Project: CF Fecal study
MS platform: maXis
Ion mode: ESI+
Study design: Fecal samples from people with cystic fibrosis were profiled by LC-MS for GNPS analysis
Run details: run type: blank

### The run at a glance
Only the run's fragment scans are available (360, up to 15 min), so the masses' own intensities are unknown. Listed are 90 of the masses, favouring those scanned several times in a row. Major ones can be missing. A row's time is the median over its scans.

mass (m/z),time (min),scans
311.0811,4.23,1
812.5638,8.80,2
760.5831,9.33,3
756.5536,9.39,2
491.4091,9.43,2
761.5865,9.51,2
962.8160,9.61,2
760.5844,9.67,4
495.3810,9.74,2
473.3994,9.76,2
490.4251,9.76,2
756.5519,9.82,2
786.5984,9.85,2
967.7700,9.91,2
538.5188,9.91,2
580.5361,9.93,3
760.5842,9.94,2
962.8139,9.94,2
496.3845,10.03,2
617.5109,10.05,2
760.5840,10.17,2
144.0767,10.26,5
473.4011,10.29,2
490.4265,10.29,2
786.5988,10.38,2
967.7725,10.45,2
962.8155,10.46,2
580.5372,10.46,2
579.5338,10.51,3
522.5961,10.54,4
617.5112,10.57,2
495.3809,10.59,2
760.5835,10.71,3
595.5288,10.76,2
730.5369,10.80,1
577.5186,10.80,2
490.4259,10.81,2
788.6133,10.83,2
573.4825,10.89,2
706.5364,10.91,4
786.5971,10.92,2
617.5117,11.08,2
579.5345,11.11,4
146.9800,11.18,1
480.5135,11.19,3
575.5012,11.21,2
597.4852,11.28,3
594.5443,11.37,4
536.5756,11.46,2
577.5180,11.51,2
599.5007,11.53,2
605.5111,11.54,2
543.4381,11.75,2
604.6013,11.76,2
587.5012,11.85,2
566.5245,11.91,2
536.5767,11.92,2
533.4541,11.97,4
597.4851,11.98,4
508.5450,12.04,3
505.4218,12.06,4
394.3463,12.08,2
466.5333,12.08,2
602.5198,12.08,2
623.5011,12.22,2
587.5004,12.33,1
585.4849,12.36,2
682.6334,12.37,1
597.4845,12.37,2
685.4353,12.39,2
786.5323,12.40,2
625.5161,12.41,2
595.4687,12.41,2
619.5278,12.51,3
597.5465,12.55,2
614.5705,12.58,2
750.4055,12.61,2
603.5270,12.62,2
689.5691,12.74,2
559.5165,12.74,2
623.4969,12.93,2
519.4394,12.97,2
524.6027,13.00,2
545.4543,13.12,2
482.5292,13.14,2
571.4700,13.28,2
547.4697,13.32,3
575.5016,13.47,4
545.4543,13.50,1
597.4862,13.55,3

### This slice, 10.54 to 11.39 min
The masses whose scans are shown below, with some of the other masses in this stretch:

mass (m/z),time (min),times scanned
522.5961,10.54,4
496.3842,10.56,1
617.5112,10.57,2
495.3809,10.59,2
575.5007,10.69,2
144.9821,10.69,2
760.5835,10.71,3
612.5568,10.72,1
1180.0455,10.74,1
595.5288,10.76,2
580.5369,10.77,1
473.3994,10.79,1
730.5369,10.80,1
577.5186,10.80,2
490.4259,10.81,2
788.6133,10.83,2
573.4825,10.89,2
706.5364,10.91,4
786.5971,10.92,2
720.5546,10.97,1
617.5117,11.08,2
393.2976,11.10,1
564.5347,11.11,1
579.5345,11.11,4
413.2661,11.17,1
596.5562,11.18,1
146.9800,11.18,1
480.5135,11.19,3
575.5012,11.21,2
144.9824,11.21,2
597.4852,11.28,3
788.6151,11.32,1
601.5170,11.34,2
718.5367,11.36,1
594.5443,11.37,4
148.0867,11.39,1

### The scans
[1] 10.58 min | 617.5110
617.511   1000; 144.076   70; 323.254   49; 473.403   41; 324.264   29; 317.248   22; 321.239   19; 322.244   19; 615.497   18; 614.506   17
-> Best ion formula, uncertain: C37H70NaO5+. This scan alone may not settle the call.

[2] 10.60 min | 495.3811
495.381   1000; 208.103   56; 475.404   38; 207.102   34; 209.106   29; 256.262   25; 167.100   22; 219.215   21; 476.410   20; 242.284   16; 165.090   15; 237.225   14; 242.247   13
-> Best ion formula, uncertain: C31H52NaO3+.

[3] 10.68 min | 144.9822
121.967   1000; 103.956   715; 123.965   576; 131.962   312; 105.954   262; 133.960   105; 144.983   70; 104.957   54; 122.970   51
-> Reads as inorganic or metal-containing ion. (p = 0.80)

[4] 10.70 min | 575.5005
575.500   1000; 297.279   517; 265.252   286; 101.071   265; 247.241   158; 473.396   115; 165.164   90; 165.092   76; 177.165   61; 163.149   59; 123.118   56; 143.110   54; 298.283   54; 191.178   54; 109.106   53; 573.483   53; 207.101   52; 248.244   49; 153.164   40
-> Best ion formula, uncertain: C35H68NaO4+. This scan alone may not settle the call. (p = 0.66).
Possible structures for C35H68O4 [M+Na]+ (probability): 3-hexadecanoyloxypropyl hexadecanoate, CCCCCCCCCCCCCCCC(=O)OCCCOC(=O)CCCCCCCCCCCCCCC, p=5% | 2-hexadecanoyloxypropyl hexadecanoate, CCCCCCCCCCCCCCCC(=O)OCC(C)OC(=O)CCCCCCCCCCCCCCC, p=3% | methyl 18-hexadecanoyloxyoctadecanoate, CCCCCCCCCCCCCCCC(=O)OCCCCCCCCCCCCCCCCCC(=O)OC, p=3% | none of these, p=89%
Assigned peaks: 575.500 = C35H68NaO4+ (precursor) | 473.396 = C29H54NaO3+ loss of C6H14O | 297.279 = C19H37O2+ | 265.252 = C18H33O+ | 247.241 = C18H31+ | 191.178 = C14H23+ | 177.165 = C13H21+ | 165.164 = C12H21+ | 153.164 = C11H21+

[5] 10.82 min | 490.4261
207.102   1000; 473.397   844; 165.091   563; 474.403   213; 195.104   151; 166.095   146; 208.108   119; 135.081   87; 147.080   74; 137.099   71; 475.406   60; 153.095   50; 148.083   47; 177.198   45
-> [M+NH4]+ of C31H52O3; probably alpha-TOCHOPHERYL ACETATE, CC(=O)Oc1c(C)c(C)c2c(c1C)CCC(C)(CCCC(C)CCCC(C)CCCC(C)C)O2 or a near isomer. (p = 0.79).
Assigned peaks: 473.397 = C31H53O3+ loss of NH3 | 208.108 = C12H16O3+• | 207.102 = C12H15O3+ | 165.091 = C10H13O2+ | 147.080 = C10H11O+ | 135.081 = C9H11O+

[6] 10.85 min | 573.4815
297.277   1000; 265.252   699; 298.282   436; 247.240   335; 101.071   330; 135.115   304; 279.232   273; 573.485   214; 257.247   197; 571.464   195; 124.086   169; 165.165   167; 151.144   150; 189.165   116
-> Low-mass fragments fit 124.086 C6H10N3+, 101.071 C4H9N2O+.

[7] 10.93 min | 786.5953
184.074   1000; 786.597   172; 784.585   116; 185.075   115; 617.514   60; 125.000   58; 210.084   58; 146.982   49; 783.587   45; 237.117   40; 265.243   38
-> The ion is C44H85NO8P+. This scan alone may not settle the call. (p = 0.95).
Assigned peaks: 786.597 = C44H85NO8P+ (precursor) | 617.514 = C39H69O5+ | 184.074 = C5H15NO4P+ | 125.000 = C2H6O4P+

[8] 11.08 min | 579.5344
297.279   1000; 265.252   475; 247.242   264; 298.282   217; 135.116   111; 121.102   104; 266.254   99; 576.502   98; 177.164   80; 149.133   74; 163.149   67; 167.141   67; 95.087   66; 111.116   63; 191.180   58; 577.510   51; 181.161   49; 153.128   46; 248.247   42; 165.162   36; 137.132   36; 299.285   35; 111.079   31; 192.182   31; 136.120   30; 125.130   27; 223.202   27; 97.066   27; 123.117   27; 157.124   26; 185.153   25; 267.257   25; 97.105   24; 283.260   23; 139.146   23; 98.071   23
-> Best ion formula, uncertain: C37H71O4+. (p = 0.61).
Assigned peaks: 297.279 = C19H37O2+ | 265.252 = C18H33O+ | 247.242 = C18H31+ | 191.180 = C14H23+ | 177.164 = C13H21+ | 163.149 = C12H19+ | 153.128 = C10H17O+ | 149.133 = C11H17+ | 135.116 = C10H15+ | 121.102 = C9H13+

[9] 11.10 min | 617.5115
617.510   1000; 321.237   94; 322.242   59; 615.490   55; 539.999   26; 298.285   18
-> The ion is C37H70NaO5+. This scan alone may not settle the call.

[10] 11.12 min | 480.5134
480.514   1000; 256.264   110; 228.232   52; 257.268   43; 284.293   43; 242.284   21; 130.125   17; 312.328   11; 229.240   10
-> Tentatively N-hexadecylhexadecanamide, CCCCCCCCCCCCCCCCNC(=O)CCCCCCCCCCCCCCC or a related isomer (C32H65NO, [M+H]+). (p = 0.51).
Assigned peaks: 480.514 = C32H66NO+ (precursor) | 284.293 = C18H38NO+ loss of C14H28 | 256.264 = C16H34NO+ | 242.284 = C16H36N+ | 228.232 = C14H30NO+

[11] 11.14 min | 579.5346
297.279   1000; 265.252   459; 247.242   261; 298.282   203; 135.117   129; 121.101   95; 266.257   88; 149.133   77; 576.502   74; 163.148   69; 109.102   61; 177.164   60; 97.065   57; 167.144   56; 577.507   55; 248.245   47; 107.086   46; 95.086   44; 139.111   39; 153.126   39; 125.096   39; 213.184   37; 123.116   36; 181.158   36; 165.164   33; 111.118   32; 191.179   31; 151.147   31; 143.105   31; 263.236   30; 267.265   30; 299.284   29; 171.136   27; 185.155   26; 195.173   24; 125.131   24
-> Best ion formula, uncertain: C37H71O4+. (p = 0.61).
Assigned peaks: 297.279 = C19H37O2+ | 265.252 = C18H33O+ | 247.242 = C18H31+ | 177.164 = C13H21+ | 167.144 = C11H19O+ | 163.148 = C12H19+ | 149.133 = C11H17+ | 135.117 = C10H15+ | 121.101 = C9H13+ | 107.086 = C8H11+ | 97.065 = C6H9O+ | 95.086 = C7H11+

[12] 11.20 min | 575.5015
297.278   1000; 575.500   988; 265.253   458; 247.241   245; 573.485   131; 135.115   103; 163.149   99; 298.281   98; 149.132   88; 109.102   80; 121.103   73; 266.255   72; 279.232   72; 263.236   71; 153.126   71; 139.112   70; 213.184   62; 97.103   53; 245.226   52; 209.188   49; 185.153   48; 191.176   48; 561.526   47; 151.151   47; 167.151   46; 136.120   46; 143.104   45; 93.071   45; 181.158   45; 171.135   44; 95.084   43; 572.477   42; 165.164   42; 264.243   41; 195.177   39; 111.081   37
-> Likely formula C35H68O4 ([M+Na]+, ion C35H68NaO4+). (p = 0.73).
Possible structures for C35H68O4 [M+Na]+ (probability): 3-hexadecanoyloxypropyl hexadecanoate, CCCCCCCCCCCCCCCC(=O)OCCCOC(=O)CCCCCCCCCCCCCCC, p=8% | 2-hexadecanoyloxypropyl hexadecanoate, CCCCCCCCCCCCCCCC(=O)OCC(C)OC(=O)CCCCCCCCCCCCCCC, p=5% | methyl 18-hexadecanoyloxyoctadecanoate, CCCCCCCCCCCCCCCC(=O)OCCCCCCCCCCCCCCCCCC(=O)OC, p=5% | none of these, p=82%
Assigned peaks: 575.500 = C35H68NaO4+ (precursor) | 297.278 = C19H37O2+ | 279.232 = C18H31O2+ | 265.253 = C18H33O+ | 263.236 = C18H31O+ | 245.226 = C18H29+ | 213.184 = C13H25O2+ | 209.188 = C12H26NaO+ | 185.153 = C11H21O2+ | 181.158 = C12H21O+ | 165.164 = C12H21+ | 163.149 = C12H19+ | 153.126 = C10H17O+ | 149.132 = C11H17+ | 139.112 = C9H15O+ | 109.102 = C8H13+ | 93.071 = C7H9+

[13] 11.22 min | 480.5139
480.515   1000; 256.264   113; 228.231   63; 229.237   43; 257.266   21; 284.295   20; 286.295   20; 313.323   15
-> Likely formula C32H65NO ([M+H]+, ion C32H66NO+). (p = 0.75).
Possible structures for C32H65NO [M+H]+ (probability): N-octadecyltetradecanamide, CCCCCCCCCCCCCCCCCCNC(=O)CCCCCCCCCCCCC, p=46% | N-hexadecylhexadecanamide, CCCCCCCCCCCCCCCCNC(=O)CCCCCCCCCCCCCCC, p=16% | none of these, p=38%
Assigned peaks: 480.515 = C32H66NO+ (precursor) | 284.295 = C18H38NO+ loss of C14H28 | 256.264 = C16H34NO+ | 228.231 = C14H30NO+

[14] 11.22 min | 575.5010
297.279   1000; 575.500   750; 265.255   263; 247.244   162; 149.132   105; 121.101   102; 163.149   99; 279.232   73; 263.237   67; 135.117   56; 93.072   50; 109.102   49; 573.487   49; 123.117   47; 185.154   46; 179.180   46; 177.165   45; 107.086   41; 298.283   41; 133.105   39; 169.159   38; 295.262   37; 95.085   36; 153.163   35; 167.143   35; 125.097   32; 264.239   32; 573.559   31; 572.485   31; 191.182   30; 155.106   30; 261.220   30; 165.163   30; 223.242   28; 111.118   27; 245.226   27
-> Likely formula C35H68O4 ([M+Na]+, ion C35H68NaO4+). (p = 0.73). Class: Fatty Acyls.
Possible structures for C35H68O4 [M+Na]+ (probability): 3-hexadecanoyloxypropyl hexadecanoate, CCCCCCCCCCCCCCCC(=O)OCCCOC(=O)CCCCCCCCCCCCCCC, p=8% | 2-hexadecanoyloxypropyl hexadecanoate, CCCCCCCCCCCCCCCC(=O)OCC(C)OC(=O)CCCCCCCCCCCCCCC, p=5% | methyl 18-hexadecanoyloxyoctadecanoate, CCCCCCCCCCCCCCCC(=O)OCCCCCCCCCCCCCCCCCC(=O)OC, p=5% | none of these, p=82%
Assigned peaks: 575.500 = C35H68NaO4+ (precursor) | 297.279 = C19H37O2+ | 279.232 = C18H31O2+ | 263.237 = C18H31O+ | 185.154 = C11H21O2+ | 179.180 = C13H23+ | 163.149 = C12H19+ | 149.132 = C11H17+ | 135.117 = C10H15+ | 123.117 = C9H15+ | 121.101 = C9H13+ | 109.102 = C8H13+ | 107.086 = C8H11+

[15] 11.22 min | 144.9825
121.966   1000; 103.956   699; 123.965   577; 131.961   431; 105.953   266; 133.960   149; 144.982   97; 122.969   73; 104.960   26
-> Reads as inorganic or metal-containing ion. (p = 0.80)

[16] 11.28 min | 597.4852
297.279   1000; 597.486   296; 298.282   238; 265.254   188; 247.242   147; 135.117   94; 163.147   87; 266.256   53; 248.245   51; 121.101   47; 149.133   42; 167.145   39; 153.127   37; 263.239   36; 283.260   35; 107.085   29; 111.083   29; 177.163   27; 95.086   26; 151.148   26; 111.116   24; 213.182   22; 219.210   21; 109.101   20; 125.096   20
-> Appears at about the same time as scan 12, and together they fit one molecule, C35H68O4, as [M+Na]+ there and [M+2Na-H]+ here. Going by this scan only: Best ion formula, uncertain: C39H65O4+. This ion alone may not settle the call. (p = 0.64).
Assigned peaks: 597.486 = C39H65O4+ (precursor) | 297.279 = C19H37O2+ | 265.254 = C18H33O+ | 247.242 = C18H31+ | 163.147 = C12H19+ | 149.133 = C11H17+ | 135.117 = C10H15+ | 121.101 = C9H13+

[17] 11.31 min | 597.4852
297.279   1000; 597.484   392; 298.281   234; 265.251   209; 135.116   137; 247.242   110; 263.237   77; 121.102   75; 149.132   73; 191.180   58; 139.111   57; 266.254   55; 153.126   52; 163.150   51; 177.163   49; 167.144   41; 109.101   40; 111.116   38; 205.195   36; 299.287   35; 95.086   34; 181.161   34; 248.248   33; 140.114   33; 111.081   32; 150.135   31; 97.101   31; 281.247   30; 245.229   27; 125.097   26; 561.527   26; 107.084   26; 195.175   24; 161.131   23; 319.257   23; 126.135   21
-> Elutes with scan 12, and together they fit one molecule, C35H68O4, as [M+Na]+ there and [M+2Na-H]+ here. Going by this scan only: Best ion formula, uncertain: C39H65O4+. This ion alone may not settle the call. (p = 0.83).
Assigned peaks: 597.484 = C39H65O4+ (precursor) | 297.279 = C19H37O2+ | 265.251 = C18H33O+ | 263.237 = C18H31O+ | 247.242 = C18H31+ | 191.180 = C14H23+ | 177.163 = C13H21+ | 167.144 = C11H19O+ | 149.132 = C11H17+ | 139.111 = C9H15O+ | 135.116 = C10H15+ | 121.102 = C9H13+

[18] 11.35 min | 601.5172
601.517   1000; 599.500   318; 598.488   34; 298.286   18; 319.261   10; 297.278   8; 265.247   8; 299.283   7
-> Best ion formula, uncertain: C37H70NaO4+.

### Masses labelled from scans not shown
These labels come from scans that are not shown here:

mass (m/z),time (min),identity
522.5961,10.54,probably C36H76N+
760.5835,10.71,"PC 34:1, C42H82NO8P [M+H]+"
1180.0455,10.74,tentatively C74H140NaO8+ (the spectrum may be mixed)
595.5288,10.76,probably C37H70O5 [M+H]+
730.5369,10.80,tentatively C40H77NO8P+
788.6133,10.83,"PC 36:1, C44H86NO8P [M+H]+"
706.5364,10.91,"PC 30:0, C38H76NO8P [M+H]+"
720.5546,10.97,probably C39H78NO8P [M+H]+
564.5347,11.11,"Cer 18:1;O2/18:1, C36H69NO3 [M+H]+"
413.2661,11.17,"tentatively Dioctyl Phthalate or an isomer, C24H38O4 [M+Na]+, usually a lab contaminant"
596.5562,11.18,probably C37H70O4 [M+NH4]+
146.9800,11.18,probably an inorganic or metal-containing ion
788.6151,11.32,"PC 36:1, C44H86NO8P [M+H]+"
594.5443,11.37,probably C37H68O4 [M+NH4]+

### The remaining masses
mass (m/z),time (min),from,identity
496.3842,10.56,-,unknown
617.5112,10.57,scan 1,tentatively C37H70NaO5+
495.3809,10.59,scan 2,tentatively C31H52NaO3+
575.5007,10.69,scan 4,tentatively C35H68NaO4+
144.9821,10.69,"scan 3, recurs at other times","probably an inorganic or metal-containing ion (perhaps background, or a peak's tail)"
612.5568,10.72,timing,probably [M+NH4]+ of the molecule that gives 595.5288 (C37H70O5)
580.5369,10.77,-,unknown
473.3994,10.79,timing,probably [M+H]+ of the molecule that gives 490.4259 (likely alpha-TOCHOPHERYL ACETATE or an isomer)
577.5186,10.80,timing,probably [M+H-H2O]+ of the molecule that gives 595.5288 (C37H70O5)
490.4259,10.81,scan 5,"likely alpha-TOCHOPHERYL ACETATE or an isomer, C31H52O3 [M+NH4]+"
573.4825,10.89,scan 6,unknown
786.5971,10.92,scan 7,probably C44H85NO8P+
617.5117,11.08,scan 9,probably C37H70NaO5+
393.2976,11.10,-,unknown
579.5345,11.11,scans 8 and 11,tentatively C37H71O4+
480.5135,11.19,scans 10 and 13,"tentatively N-hexadecylhexadecanamide or an isomer, C32H65NO [M+H]+, usually a lab contaminant"
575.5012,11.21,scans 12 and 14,probably C35H68O4 [M+Na]+
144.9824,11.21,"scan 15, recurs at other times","probably an inorganic or metal-containing ion (perhaps background, or a peak's tail)"
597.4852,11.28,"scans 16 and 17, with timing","tentatively C39H65O4+, though it may just be [M+2Na-H]+ of the molecule that gives 575.5012 (C35H68O4)"
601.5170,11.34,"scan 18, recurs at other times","tentatively C37H70NaO4+ (perhaps background, or a peak's tail)"
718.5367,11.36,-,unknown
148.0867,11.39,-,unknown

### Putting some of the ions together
- At 10.76 min, 3 masses probably come from one molecule, C37H70O5: 595.5288 [M+H]+, 612.5568 [M+NH4]+ and 577.5186 [M+H-H2O]+.
- At 10.81 min, 2 masses probably come from one molecule, likely alpha-TOCHOPHERYL ACETATE or an isomer (C31H52O3): 490.4259 [M+NH4]+ and 473.3994 [M+H]+.